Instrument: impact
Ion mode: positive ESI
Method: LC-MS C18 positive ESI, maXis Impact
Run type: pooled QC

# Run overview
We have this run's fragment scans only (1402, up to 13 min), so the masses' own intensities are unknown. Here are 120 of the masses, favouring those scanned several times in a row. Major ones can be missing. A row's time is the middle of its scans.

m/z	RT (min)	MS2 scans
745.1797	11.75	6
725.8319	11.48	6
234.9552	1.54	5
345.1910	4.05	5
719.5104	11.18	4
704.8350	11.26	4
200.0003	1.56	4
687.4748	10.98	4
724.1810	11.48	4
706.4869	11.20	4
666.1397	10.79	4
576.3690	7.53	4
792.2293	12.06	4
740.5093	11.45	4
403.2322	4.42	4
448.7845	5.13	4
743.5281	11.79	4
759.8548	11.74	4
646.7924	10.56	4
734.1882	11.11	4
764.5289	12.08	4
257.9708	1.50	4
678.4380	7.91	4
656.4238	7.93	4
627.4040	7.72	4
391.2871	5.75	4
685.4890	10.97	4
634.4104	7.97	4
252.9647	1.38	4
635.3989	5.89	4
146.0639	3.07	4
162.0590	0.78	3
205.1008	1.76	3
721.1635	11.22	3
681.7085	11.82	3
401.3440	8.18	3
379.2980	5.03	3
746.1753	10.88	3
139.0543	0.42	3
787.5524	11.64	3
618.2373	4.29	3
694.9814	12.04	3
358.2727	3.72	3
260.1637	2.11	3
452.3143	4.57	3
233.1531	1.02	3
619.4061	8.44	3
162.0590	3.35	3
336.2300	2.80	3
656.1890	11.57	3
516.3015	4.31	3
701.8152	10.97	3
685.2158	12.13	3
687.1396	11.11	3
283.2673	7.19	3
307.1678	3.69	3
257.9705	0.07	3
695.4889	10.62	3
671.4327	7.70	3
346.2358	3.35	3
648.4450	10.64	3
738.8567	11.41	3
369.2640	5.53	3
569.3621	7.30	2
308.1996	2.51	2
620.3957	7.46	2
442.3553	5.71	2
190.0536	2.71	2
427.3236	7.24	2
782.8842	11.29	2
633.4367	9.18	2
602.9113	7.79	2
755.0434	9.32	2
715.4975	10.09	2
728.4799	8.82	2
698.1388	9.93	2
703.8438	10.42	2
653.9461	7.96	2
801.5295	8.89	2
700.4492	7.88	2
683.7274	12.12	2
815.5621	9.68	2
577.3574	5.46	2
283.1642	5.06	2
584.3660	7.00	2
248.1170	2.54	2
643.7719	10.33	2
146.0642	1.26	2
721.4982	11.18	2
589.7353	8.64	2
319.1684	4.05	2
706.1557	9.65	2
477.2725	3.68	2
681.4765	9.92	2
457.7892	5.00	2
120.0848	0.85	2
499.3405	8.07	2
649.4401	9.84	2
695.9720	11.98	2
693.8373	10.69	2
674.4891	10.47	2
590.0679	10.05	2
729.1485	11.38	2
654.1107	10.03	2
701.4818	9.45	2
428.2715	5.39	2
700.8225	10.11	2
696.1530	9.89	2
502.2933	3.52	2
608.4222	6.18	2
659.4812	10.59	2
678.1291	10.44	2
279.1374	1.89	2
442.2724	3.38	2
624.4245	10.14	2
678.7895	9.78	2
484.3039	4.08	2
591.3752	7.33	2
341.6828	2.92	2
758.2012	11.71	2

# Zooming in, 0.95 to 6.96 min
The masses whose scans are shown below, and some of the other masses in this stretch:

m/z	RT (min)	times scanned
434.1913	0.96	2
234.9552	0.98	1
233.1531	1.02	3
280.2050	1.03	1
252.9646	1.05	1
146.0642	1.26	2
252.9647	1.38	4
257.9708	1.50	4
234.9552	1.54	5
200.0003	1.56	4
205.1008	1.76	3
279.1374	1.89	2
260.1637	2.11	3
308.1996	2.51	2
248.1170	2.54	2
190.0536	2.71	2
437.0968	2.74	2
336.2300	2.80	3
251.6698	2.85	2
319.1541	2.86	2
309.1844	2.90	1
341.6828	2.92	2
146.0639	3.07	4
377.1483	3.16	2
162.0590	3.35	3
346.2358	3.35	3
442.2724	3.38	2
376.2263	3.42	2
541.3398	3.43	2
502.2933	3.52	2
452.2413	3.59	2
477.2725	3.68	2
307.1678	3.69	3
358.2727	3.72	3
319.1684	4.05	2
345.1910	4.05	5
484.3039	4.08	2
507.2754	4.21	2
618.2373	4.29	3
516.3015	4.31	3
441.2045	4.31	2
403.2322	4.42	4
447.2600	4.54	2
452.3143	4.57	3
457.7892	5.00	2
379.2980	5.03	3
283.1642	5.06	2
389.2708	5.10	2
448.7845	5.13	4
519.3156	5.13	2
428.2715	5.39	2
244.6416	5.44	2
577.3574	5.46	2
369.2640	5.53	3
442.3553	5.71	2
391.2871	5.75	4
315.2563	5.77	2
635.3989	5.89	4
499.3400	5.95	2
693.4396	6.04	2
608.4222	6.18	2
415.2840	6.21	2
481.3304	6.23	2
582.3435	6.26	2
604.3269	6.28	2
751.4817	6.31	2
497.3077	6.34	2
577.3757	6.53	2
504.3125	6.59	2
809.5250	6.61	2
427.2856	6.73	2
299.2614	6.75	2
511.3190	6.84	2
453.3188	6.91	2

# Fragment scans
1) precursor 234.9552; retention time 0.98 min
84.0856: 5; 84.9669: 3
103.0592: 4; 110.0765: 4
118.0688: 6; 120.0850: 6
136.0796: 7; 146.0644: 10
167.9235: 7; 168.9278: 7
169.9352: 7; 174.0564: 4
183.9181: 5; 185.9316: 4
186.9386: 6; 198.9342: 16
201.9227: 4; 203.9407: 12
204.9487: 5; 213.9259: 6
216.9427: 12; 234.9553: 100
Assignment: Reads as inorganic or metal-containing ion. This scan alone may not settle the call. (p = 0.58)

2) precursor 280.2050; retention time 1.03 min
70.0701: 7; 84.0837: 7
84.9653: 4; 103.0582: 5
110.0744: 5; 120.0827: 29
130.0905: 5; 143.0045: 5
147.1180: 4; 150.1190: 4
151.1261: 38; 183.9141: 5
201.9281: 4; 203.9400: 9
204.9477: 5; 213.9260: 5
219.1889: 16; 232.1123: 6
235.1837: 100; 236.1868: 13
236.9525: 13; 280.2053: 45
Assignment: Ion formula probably C15H26N3O2+. (p = 0.63).
Peak formulas, by exact mass:
m/z 120.0827 C8H10N+ (loss of C7H16N2O2)
m/z 219.1889 C14H23N2+ (loss of CH3NO2)
m/z 235.1837 C14H23N2O+ (loss of CH3NO)
m/z 280.2053 precursor

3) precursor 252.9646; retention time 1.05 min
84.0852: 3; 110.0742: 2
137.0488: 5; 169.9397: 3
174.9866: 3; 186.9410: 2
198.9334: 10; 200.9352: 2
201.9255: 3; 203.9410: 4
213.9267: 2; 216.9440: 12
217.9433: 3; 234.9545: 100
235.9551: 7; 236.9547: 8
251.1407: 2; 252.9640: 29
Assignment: Reads as inorganic or metal-containing ion. (p = 0.80)

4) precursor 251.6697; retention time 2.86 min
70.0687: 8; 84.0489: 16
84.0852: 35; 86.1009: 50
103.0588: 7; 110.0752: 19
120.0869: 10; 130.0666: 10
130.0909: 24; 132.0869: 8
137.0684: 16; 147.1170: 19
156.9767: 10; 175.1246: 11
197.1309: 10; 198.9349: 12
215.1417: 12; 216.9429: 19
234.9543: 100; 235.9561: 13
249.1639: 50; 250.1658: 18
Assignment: Unassigned.

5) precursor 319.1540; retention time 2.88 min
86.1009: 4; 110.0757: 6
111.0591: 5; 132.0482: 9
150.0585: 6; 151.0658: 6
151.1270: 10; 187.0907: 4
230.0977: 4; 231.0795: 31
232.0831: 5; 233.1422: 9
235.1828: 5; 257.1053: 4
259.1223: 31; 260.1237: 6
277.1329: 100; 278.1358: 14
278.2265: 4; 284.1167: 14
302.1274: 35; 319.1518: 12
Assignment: Ion formula probably C14H19N6O3+. This scan alone may not settle the call. (p = 0.66).
Peak formulas, by exact mass:
m/z 231.0795 C12H11N2O3+ (loss of C2H8N4)
m/z 233.1422 C12H17N4O+ (loss of C2H2N2O2)
m/z 259.1223 C13H15N4O2+ (loss of CH4N2O)
m/z 277.1329 C13H17N4O3+ (loss of CH2N2)
m/z 284.1167 C14H14N5O2+ (loss of H2O + NH3)
m/z 302.1274 C14H16N5O3+ (loss of NH3)
m/z 319.1518 precursor

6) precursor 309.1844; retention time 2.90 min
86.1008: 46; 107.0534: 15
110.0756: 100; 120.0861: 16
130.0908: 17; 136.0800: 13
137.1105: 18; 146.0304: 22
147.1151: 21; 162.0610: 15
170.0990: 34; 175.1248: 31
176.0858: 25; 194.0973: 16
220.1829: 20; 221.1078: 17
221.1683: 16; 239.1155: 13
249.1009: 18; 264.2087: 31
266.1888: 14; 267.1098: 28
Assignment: Ion formula probably C16H25N2O4+. This scan alone may not settle the call. Some main peaks are unassigned, so the spectrum may be mixed.

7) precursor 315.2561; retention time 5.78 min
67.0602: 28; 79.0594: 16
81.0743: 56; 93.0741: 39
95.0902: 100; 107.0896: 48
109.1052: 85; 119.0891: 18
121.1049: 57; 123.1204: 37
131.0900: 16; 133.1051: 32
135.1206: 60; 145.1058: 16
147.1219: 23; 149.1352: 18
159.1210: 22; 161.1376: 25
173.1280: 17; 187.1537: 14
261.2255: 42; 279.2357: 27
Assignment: Ion C18H35O4+, likely [M+H]+ of C18H34O4; structure open. Some main peaks are unassigned, so the spectrum may be mixed.

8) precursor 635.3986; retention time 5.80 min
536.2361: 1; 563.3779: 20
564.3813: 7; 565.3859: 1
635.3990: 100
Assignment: Ion C30H60NaO12+, likely [M+Na]+ of C30H60O12; structure open. Another ion of the same compound would help confirm this. (p = 0.74)

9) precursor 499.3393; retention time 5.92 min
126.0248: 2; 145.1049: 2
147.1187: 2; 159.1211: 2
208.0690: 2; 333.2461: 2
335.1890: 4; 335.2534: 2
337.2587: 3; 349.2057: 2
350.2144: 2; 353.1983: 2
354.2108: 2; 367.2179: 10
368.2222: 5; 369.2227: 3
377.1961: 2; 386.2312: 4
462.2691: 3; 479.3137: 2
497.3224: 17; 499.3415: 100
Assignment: Ion formula probably C29H48NaO5+. This scan alone may not settle the call.

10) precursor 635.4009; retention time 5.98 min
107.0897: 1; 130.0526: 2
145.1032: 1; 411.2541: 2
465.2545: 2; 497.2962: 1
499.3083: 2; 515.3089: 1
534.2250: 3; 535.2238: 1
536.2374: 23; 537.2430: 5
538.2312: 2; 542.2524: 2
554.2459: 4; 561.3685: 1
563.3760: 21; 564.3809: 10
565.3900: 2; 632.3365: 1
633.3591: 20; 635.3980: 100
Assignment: Ion formula probably C30H60NaO12+. Another ion of the same compound would help confirm this.

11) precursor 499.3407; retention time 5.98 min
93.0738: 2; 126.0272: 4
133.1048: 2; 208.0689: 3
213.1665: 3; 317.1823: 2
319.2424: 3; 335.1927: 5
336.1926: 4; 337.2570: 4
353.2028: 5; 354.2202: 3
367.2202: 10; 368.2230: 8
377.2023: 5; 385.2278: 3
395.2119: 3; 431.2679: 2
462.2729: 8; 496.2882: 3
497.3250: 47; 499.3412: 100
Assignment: Ion formula probably C29H48NaO5+. This scan alone may not settle the call.

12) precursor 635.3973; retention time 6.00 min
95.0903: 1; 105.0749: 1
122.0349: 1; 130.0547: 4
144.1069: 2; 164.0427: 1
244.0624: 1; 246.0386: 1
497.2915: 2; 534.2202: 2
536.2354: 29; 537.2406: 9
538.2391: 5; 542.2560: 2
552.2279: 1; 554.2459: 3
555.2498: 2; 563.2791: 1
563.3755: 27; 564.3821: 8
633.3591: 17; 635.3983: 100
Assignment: Ion formula probably C30H60NaO12+. Another ion of the same compound would help confirm this.

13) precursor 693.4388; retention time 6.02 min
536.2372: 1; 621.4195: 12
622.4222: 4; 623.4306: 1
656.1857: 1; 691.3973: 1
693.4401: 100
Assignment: Ion formula probably C33H66NaO13+. Another ion of the same compound would help confirm this. (p = 0.59)

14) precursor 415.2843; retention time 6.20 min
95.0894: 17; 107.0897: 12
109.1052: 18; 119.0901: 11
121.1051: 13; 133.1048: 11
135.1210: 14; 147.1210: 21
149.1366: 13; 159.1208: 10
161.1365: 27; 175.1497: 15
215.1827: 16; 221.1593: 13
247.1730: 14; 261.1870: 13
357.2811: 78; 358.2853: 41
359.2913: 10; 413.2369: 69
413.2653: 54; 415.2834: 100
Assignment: The ion is C24H40NaO4+. This scan alone may not settle the call.

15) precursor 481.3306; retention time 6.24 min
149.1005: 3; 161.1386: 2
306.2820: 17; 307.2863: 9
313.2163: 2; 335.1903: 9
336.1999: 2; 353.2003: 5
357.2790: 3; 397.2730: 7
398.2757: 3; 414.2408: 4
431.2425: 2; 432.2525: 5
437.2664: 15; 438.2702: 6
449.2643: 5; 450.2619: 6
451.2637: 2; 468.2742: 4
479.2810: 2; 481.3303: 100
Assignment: Candidate ion formulas, none certain: C26H45N2O6+, score 0.08.

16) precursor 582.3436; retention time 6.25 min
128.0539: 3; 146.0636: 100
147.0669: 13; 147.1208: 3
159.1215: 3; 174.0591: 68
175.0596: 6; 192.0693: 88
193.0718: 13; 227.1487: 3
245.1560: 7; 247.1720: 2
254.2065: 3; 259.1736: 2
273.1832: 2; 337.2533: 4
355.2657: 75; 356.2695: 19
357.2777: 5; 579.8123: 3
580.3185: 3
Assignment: The ion is C34H48NO7+. This scan alone may not settle the call. Some main peaks are unassigned, so the spectrum may be mixed.

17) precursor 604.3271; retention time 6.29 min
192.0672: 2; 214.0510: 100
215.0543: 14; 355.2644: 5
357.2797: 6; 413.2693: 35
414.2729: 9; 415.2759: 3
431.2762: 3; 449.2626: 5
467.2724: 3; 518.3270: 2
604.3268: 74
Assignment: Ion formula probably C34H47NNaO7+. (p = 0.64).
Ranked candidates for C34H47NO7 [M+Na]+:
CC(CCC(=O)O)C1CCC2C3C(O)CC4CC(OC(=O)CC5C(=O)Nc6ccccc65)CCC4(C)C3CC(O)C12C (in silico), p=23%
none of these, p=77%
Peak formulas, by exact mass:
m/z 214.0510 C12H8NO3+
m/z 604.3268 precursor

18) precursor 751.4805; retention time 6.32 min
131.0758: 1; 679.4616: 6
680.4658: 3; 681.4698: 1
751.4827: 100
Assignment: Ion formula probably C36H72NaO14+. Another ion of the same compound would help confirm this. (p = 0.72)

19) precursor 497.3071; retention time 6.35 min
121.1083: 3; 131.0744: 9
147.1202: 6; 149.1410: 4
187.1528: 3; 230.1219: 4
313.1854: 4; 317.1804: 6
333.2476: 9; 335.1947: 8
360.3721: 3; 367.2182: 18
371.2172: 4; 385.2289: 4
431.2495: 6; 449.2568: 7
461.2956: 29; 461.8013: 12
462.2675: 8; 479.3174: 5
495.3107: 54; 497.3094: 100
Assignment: Mass differences fit H2O + NH3 to 462.2675.

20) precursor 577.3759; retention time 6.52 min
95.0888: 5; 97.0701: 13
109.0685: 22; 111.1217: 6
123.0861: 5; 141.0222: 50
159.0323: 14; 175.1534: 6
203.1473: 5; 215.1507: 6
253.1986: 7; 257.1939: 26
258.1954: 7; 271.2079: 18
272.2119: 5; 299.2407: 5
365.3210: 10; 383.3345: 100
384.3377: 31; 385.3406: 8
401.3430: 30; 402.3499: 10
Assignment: Ion C33H53O8+, likely [M+H]+ of C33H52O8; structure open. (p = 0.86). Likely class: Steroids and steroid derivatives.
Peak formulas, by exact mass:
m/z 253.1986 C19H25+
m/z 257.1939 C18H25O+
m/z 271.2079 C19H27O+
m/z 299.2407 C21H31O+
m/z 365.3210 C27H41+
m/z 383.3345 C27H43O+ (loss of C6H10O7)
m/z 401.3430 C27H45O2+ (loss of C6H8O6)

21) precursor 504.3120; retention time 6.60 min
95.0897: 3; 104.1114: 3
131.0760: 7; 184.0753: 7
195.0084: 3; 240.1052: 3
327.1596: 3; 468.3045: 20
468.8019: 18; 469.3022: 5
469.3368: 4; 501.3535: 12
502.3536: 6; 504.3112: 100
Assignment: Ion formula probably C25H47NO7P+. Possibly formed in the source.

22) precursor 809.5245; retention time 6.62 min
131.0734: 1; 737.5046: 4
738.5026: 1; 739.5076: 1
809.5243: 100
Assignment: Ion C39H78NaO15+, likely [M+Na]+ of C39H78O15; structure open. Another ion of the same compound would help confirm this. (p = 0.70)

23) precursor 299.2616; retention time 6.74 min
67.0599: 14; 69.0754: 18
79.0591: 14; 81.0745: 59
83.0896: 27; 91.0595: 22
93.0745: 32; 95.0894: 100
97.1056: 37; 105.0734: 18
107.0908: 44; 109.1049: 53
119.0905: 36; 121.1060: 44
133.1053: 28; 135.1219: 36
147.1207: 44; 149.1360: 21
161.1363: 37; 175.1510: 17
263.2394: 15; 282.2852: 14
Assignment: The ion is C18H35O3+. This scan alone may not settle the call. Some main peaks are unassigned, so the spectrum may be mixed.

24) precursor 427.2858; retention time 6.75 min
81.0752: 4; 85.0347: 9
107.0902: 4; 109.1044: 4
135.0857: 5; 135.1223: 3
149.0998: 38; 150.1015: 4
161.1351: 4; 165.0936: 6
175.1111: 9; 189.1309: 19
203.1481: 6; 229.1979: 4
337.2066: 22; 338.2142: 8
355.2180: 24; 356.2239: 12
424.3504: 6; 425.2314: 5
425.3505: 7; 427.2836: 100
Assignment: Ion formula probably C25H40NaO4+. Another ion of the same compound would help confirm this. Some main peaks are unassigned, so the spectrum may be mixed.

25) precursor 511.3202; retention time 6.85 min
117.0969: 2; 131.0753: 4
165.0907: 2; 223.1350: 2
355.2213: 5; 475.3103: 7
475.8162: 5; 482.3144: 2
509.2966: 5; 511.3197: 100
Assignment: Ion formula probably C26H49NaO6P+. Another ion of the same compound would help confirm this.

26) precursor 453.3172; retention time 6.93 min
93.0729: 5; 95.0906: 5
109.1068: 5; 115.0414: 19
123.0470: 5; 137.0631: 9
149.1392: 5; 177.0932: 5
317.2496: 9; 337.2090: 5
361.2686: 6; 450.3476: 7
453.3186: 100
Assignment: Ion formula probably C24H46NaO6+. This scan alone may not settle the call.

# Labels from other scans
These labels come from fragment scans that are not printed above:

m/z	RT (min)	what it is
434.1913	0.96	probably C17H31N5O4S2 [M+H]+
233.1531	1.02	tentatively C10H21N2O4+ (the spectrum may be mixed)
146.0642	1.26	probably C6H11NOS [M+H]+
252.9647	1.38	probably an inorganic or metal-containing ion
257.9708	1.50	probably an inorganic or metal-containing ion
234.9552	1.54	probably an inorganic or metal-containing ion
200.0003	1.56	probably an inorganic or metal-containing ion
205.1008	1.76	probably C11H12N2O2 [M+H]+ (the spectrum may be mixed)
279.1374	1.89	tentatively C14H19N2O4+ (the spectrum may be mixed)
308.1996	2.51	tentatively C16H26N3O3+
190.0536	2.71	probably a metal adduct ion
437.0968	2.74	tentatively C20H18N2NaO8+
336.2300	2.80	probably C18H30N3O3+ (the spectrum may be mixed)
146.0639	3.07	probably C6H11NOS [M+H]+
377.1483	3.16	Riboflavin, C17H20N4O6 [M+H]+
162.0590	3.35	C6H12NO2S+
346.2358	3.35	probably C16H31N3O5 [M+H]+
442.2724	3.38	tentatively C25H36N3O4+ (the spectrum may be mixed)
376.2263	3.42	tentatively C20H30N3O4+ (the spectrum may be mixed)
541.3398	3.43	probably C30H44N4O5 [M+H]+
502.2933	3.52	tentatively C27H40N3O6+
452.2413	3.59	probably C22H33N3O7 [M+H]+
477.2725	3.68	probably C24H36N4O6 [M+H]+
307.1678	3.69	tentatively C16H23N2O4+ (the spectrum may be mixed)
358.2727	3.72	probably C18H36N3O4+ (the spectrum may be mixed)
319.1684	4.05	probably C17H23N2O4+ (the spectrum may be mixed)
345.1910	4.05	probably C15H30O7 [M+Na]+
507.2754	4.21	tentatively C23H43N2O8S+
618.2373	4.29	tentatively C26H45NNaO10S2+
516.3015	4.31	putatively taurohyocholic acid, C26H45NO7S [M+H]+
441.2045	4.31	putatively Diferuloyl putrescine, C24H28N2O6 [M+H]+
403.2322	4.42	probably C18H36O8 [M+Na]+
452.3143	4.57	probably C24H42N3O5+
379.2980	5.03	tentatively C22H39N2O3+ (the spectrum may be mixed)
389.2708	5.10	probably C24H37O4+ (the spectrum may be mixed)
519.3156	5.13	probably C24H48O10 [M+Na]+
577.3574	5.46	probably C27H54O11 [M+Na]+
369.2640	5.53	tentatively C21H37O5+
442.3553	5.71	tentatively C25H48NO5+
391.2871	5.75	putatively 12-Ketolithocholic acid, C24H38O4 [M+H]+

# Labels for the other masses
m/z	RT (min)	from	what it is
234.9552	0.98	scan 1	probably an inorganic or metal-containing ion
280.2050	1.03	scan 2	tentatively C15H26N3O2+
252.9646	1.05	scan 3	probably an inorganic or metal-containing ion
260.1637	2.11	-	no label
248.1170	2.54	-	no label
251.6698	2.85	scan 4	no label
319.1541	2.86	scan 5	tentatively C14H19N6O3+
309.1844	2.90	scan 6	tentatively C16H25N2O4+ (the spectrum may be mixed)
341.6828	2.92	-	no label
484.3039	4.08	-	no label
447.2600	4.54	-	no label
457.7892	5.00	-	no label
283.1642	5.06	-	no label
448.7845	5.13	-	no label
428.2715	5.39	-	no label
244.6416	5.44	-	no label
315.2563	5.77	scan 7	probably C18H34O4 [M+H]+ (the spectrum may be mixed)
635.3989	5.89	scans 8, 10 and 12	probably C30H60O12 [M+Na]+
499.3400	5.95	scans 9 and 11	tentatively C29H48NaO5+
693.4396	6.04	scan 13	tentatively C33H66NaO13+
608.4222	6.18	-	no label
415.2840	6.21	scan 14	probably C24H40NaO4+
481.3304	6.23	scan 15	no label
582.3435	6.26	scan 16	probably C34H48NO7+ (the spectrum may be mixed)
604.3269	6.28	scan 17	tentatively C34H47NNaO7+
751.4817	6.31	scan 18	tentatively C36H72NaO14+
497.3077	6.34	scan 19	no label
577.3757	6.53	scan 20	probably C33H52O8 [M+H]+
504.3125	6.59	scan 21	tentatively C25H47NO7P+
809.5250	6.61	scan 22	probably C39H78O15 [M+Na]+
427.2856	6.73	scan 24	tentatively C25H40NaO4+ (the spectrum may be mixed)
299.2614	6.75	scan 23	probably C18H35O3+ (the spectrum may be mixed)
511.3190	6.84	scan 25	tentatively C26H49NaO6P+
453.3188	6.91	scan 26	tentatively C24H46NaO6+